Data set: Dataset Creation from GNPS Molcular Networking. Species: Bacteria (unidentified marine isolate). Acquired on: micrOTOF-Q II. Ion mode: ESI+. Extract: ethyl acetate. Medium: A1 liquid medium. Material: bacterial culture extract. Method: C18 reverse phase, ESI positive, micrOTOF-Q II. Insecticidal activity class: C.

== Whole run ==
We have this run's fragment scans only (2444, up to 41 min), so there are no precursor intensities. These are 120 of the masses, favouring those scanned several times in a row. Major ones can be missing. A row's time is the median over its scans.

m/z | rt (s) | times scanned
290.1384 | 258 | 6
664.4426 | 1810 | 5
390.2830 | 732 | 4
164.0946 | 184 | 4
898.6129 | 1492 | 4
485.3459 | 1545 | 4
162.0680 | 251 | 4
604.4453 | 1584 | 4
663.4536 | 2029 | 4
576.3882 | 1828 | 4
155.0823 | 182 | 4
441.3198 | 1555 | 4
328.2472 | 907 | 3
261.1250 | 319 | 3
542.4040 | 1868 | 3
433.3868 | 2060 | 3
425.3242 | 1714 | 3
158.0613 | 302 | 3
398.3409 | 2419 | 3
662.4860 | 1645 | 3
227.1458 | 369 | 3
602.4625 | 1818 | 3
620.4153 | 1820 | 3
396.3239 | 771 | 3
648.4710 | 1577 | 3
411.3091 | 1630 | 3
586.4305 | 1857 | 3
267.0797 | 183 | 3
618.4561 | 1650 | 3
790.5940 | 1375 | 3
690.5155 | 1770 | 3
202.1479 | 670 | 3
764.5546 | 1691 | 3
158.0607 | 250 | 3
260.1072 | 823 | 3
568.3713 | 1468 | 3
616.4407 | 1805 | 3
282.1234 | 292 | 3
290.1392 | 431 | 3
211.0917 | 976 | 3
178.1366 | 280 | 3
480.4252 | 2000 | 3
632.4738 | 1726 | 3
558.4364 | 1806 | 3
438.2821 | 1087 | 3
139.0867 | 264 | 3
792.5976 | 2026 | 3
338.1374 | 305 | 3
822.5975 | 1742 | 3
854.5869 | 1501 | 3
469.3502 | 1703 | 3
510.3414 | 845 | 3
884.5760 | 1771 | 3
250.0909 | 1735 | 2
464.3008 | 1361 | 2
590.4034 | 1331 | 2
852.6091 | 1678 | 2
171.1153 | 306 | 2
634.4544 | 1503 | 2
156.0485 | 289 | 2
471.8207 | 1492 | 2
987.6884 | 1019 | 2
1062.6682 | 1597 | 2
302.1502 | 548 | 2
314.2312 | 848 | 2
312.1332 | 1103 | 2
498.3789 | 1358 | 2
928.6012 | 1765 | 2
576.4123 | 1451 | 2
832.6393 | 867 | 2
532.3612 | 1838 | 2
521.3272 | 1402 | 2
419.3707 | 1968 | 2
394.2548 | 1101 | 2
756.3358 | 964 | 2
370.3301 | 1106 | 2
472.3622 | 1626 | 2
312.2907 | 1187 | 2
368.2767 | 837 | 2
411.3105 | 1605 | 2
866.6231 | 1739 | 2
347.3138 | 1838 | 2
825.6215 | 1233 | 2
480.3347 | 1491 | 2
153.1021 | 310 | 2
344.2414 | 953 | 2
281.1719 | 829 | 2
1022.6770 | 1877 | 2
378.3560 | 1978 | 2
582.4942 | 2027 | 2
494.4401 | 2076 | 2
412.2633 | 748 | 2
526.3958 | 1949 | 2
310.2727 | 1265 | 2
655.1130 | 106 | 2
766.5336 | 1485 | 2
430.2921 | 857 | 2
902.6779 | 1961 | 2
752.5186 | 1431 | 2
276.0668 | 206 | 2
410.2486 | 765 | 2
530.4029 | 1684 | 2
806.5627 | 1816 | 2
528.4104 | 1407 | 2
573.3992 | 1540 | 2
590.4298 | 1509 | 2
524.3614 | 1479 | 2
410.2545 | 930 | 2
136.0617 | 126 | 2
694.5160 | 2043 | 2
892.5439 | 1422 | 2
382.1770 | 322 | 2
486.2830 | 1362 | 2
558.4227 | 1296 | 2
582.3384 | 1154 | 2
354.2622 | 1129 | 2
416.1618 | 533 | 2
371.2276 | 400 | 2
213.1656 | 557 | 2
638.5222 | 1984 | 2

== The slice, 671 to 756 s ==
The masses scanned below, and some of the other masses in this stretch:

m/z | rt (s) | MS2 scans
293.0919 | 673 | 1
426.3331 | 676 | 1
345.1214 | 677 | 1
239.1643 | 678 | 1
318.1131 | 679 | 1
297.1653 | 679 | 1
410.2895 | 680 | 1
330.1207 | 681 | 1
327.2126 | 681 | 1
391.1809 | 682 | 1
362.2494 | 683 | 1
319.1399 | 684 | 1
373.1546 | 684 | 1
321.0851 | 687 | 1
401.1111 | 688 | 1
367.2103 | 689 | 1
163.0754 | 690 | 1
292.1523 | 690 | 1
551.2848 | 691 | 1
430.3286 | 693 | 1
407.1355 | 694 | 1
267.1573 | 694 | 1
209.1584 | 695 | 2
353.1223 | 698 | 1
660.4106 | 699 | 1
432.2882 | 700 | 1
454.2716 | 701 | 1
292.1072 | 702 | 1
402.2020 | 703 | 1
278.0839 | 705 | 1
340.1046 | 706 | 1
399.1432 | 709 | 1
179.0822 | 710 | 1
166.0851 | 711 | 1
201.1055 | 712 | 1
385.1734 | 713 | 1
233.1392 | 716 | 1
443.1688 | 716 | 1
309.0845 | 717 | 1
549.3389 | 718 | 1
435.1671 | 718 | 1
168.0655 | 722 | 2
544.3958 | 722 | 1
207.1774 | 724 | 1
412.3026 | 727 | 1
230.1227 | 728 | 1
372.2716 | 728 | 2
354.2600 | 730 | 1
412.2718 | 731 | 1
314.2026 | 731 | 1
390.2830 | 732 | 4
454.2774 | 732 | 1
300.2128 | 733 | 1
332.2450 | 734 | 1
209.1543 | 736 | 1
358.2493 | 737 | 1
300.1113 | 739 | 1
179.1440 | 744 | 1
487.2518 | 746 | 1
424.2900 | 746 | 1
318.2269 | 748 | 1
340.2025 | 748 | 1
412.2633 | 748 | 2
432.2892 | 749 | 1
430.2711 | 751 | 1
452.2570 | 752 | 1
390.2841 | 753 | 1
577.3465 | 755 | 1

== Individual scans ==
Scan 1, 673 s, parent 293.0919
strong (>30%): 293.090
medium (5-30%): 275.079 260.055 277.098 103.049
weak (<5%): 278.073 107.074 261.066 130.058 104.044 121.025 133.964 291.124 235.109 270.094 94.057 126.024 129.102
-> Precursor loses H2O to 275.079, CH4O to 261.066.

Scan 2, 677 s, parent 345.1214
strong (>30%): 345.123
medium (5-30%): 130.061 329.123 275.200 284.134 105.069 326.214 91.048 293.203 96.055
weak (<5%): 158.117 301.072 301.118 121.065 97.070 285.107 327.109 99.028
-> Precursor loses H2O to 327.109.

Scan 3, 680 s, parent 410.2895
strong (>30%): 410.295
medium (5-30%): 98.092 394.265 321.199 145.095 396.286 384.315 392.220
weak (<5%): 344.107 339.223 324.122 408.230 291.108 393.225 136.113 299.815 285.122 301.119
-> By mass alone: 136.113 C9H14N+.

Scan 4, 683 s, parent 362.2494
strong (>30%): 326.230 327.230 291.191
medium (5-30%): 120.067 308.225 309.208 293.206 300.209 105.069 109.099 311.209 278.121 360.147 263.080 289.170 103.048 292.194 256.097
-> Tentative composition C18H36NO6+. The call may need more than this one scan.

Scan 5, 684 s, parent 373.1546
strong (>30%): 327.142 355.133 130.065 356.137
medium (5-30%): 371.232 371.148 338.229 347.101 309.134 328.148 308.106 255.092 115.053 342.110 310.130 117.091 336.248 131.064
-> Precursor loses CH5N to 342.110, CH2O2 + H2O to 309.134.

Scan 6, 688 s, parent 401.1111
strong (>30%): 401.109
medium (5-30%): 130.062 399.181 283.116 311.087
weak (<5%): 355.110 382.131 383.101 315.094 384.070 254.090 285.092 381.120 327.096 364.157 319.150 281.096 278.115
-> Precursor loses H2O to 383.101.

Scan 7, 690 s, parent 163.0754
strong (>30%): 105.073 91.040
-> Composition C10H11O2+; not identified further. This scan alone may not settle the call. Some main peaks are unassigned, so the spectrum may be mixed.

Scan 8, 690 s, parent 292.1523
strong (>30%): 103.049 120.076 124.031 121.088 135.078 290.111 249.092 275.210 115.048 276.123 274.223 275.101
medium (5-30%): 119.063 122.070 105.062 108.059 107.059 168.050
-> By mass alone: 115.048 C4H7N2O2+.

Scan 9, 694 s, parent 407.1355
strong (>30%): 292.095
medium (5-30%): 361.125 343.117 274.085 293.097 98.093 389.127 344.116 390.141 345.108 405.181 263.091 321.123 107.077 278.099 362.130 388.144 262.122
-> Candidate ion formulas, none certain: C24H18F3N2O+ 0.81; C21H19N4O5+ 0.15. Top candidate: [M+H]+ of C24H17F3N2O. Assuming C24H18F3N2O+: peaks explained: 389.127 C24H16F3N2+, 345.108 C23H15F2O+, 278.099 C18H13FNO+, 274.085 C16H11F3N+, 262.122 C18H16NO+.

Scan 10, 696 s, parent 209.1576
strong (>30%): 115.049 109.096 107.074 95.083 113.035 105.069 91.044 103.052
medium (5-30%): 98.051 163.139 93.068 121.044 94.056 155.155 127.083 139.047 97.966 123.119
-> Unassigned.

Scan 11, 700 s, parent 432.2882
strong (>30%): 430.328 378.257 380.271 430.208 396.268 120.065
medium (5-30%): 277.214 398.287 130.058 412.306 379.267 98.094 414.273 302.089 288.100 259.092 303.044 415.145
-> Composition C27H39NNaO2+; not identified further. Another ion of the same compound would help confirm this. Some main peaks are unassigned, so the spectrum may be mixed.

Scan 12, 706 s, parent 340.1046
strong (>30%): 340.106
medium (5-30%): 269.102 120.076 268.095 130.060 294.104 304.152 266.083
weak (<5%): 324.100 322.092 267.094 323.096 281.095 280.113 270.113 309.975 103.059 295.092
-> Precursor loses H2O to 322.092. Candidate ion formulas, none certain: C13H19NNaO8+ 0.16.

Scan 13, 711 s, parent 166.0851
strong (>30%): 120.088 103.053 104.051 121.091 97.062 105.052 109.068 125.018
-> Tentative composition C7H13NNaO2+. Another ion of the same compound would help confirm this. Some main peaks are unassigned, so the spectrum may be mixed.

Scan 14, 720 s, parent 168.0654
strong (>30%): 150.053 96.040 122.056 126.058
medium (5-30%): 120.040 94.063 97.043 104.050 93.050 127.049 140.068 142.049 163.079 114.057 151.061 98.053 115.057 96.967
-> Tentative composition C8H10NO3+.

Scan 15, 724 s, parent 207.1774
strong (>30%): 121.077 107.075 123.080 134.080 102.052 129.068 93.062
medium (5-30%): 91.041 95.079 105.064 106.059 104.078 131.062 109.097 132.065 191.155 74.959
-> By mass alone: 105.064 C3H9N2O2+.

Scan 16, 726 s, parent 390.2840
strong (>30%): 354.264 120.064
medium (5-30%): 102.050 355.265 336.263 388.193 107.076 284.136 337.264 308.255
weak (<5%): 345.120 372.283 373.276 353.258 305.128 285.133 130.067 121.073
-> C20H40NO6+; most likely C20H39NO6 as [M+H]+. No structure assigned. This scan alone may not settle the call.
Peak formulas, by exact mass:
- 120.064 C4H10NO3+
- 308.255 C19H34NO2+
- 354.264 C20H36NO4+
Ranked candidates for C20H39NO6 [M+H]+:
- CC(O)C(NC(=O)CCCCCCCC(O)CCCCCCCO)C(=O)O (in silico) (0.05)
- CC(O)C(NC(=O)CCCCCCCCC(O)CCCCCCO)C(=O)O (in silico) (0.04)
- CCCCCCC(O)C(O)CCCCCCCC(=O)NC(C(=O)O)C(C)O (in silico) (0.04)
- not listed (0.87)

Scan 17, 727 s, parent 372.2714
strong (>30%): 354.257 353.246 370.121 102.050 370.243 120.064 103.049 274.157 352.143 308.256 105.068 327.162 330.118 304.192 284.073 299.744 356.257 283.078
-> Tentative composition C20H38NO5+. Another ion of the same compound would help confirm this. Some main peaks are unassigned, so the spectrum may be mixed.

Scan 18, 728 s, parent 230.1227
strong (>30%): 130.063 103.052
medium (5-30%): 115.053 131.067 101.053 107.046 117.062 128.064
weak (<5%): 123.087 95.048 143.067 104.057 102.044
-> Candidate ion formulas, none certain: C11H20NO2S+ 0.12.

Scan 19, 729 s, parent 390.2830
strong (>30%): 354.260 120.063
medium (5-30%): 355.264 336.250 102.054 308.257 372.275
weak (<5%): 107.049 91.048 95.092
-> C20H40NO6+; most likely C20H39NO6 as [M+H]+. No structure assigned.
Peak formulas, by exact mass:
- 102.054 C4H8NO2+
- 120.063 C4H10NO3+
- 308.257 C19H34NO2+
- 336.250 C20H34NO3+
- 354.260 C20H36NO4+
- 372.275 C20H38NO5+
Ranked candidates for C20H39NO6 [M+H]+:
- CC(O)C(NC(=O)CCCCCCCC(O)CCCCCCCO)C(=O)O (in silico) (0.06)
- CC(O)C(NC(=O)CCCCCCCCC(O)CCCCCCO)C(=O)O (in silico) (0.04)
- CCCCCCC(O)C(O)CCCCCCCC(=O)NC(C(=O)O)C(C)O (in silico) (0.04)
- not listed (0.86)

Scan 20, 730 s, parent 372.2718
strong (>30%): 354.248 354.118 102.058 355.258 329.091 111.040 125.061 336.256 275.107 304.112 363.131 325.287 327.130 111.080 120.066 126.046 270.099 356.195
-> Tentative composition C20H38NO5+. Another ion of the same compound would help confirm this. Some main peaks are unassigned, so the spectrum may be mixed.

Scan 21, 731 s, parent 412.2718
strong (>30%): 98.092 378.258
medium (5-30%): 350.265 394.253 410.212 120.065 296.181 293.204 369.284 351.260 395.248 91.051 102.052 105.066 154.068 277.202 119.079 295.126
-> Tentative composition C20H39NNaO6+. Another ion of the same compound would help confirm this.

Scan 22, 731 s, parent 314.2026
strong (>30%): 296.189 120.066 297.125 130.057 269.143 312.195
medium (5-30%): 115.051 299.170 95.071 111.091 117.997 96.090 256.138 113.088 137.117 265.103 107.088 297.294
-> Precursor loses H2O to 296.189, C2H7N to 269.143.

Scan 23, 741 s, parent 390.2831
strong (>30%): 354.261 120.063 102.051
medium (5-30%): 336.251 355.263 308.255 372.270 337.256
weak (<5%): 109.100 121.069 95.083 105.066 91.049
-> C20H40NO6+; most likely C20H39NO6 as [M+H]+. No structure assigned.

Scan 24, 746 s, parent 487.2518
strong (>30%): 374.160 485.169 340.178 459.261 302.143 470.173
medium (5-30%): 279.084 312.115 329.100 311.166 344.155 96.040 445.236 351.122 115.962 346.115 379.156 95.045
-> Precursor loses C2H2O to 445.236.

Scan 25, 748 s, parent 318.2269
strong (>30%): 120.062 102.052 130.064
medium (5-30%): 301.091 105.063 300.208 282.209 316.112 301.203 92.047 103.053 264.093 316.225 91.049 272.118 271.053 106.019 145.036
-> By mass alone: 105.063 C3H9N2O2+.

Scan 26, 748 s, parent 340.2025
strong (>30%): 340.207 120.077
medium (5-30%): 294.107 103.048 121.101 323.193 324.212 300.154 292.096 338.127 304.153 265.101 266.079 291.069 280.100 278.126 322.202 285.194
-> By mass alone: 121.101 C9H13+, 103.048 C3H7N2O2+.

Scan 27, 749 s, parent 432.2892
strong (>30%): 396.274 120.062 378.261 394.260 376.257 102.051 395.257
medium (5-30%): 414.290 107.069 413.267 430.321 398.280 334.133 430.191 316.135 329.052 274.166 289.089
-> By mass alone: 107.069 C4H11O3+.

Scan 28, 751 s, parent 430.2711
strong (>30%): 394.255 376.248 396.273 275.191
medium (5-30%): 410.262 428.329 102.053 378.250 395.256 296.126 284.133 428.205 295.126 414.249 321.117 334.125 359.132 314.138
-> Precursor loses HF to 410.262. By mass alone: 102.053 C4H8NO2+.

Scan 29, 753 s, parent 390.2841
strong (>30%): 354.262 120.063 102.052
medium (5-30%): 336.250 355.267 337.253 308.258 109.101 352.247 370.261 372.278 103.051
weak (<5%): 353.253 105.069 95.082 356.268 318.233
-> C20H40NO6+; most likely C20H39NO6 as [M+H]+. No structure assigned.
Peak formulas, by exact mass:
- 105.069 C8H9+
- 109.101 C8H13+
- 120.063 C4H10NO3+
- 308.258 C19H34NO2+
- 336.250 C20H34NO3+
- 354.262 C20H36NO4+
Ranked candidates for C20H39NO6 [M+H]+:
- CC(O)C(NC(=O)CCCCCCCC(O)CCCCCCCO)C(=O)O (in silico) (0.06)
- CC(O)C(NC(=O)CCCCCCCCC(O)CCCCCCO)C(=O)O (in silico) (0.04)
- CCCCCCC(O)C(O)CCCCCCCC(=O)NC(C(=O)O)C(C)O (in silico) (0.04)
- not listed (0.86)

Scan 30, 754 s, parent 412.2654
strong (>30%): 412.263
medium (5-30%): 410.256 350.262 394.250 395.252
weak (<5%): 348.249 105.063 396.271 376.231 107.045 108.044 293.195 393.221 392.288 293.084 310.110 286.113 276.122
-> Composition C20H39NNaO6+; not identified further. Another ion of the same compound would help confirm this.

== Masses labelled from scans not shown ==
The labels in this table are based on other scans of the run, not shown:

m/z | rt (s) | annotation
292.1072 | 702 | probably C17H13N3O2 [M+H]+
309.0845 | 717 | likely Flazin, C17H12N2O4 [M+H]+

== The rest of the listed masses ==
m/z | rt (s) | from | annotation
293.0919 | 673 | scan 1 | not assigned
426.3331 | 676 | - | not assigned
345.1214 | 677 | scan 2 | not assigned
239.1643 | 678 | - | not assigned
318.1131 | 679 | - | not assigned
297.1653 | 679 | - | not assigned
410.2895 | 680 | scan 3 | not assigned
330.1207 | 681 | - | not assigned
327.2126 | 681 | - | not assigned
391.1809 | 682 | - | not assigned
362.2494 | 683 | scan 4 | tentatively C18H36NO6+
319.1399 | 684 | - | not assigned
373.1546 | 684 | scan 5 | not assigned
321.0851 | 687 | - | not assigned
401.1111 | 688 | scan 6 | not assigned
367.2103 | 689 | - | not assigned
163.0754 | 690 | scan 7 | probably C10H11O2+ (the spectrum may be mixed)
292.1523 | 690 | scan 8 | not assigned
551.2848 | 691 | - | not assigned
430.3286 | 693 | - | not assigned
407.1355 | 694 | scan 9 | not assigned
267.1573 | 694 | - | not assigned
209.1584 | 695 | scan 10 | not assigned
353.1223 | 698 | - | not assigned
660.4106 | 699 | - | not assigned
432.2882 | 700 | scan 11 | probably C27H39NNaO2+ (the spectrum may be mixed)
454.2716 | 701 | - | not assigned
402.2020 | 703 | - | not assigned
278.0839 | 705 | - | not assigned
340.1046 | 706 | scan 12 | not assigned
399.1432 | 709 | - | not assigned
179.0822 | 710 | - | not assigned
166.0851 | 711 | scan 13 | tentatively C7H13NNaO2+ (the spectrum may be mixed)
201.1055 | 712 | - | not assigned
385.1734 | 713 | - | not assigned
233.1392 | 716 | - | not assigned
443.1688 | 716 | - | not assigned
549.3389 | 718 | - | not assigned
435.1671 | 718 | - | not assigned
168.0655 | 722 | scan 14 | tentatively C8H10NO3+
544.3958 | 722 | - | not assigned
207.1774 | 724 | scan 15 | not assigned
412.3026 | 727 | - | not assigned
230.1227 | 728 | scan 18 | not assigned
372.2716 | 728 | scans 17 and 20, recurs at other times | tentatively C20H38NO5+ (the spectrum may be mixed) (perhaps background, or a peak's tail)
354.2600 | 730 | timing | probably [M+H-2H2O]+ of the molecule that gives 390.2830 (C20H39NO6)
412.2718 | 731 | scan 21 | tentatively C20H39NNaO6+
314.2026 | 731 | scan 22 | not assigned
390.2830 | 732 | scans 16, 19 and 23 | probably C20H39NO6 [M+H]+
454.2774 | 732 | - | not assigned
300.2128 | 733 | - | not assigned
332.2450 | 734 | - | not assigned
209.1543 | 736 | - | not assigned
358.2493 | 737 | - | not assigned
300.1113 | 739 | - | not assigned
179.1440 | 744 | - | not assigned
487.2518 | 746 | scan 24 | not assigned
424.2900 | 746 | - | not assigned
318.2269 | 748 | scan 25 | not assigned
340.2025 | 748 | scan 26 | not assigned
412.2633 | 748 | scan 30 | probably C20H39NNaO6+
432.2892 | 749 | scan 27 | not assigned
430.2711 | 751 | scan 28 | not assigned
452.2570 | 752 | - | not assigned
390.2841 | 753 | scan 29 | probably C20H39NO6 [M+H]+
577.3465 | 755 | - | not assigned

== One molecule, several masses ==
- At 732 s, 2 masses probably come from one molecule, C20H39NO6: 390.2830 [M+H]+ and 354.2600 [M+H-2H2O]+.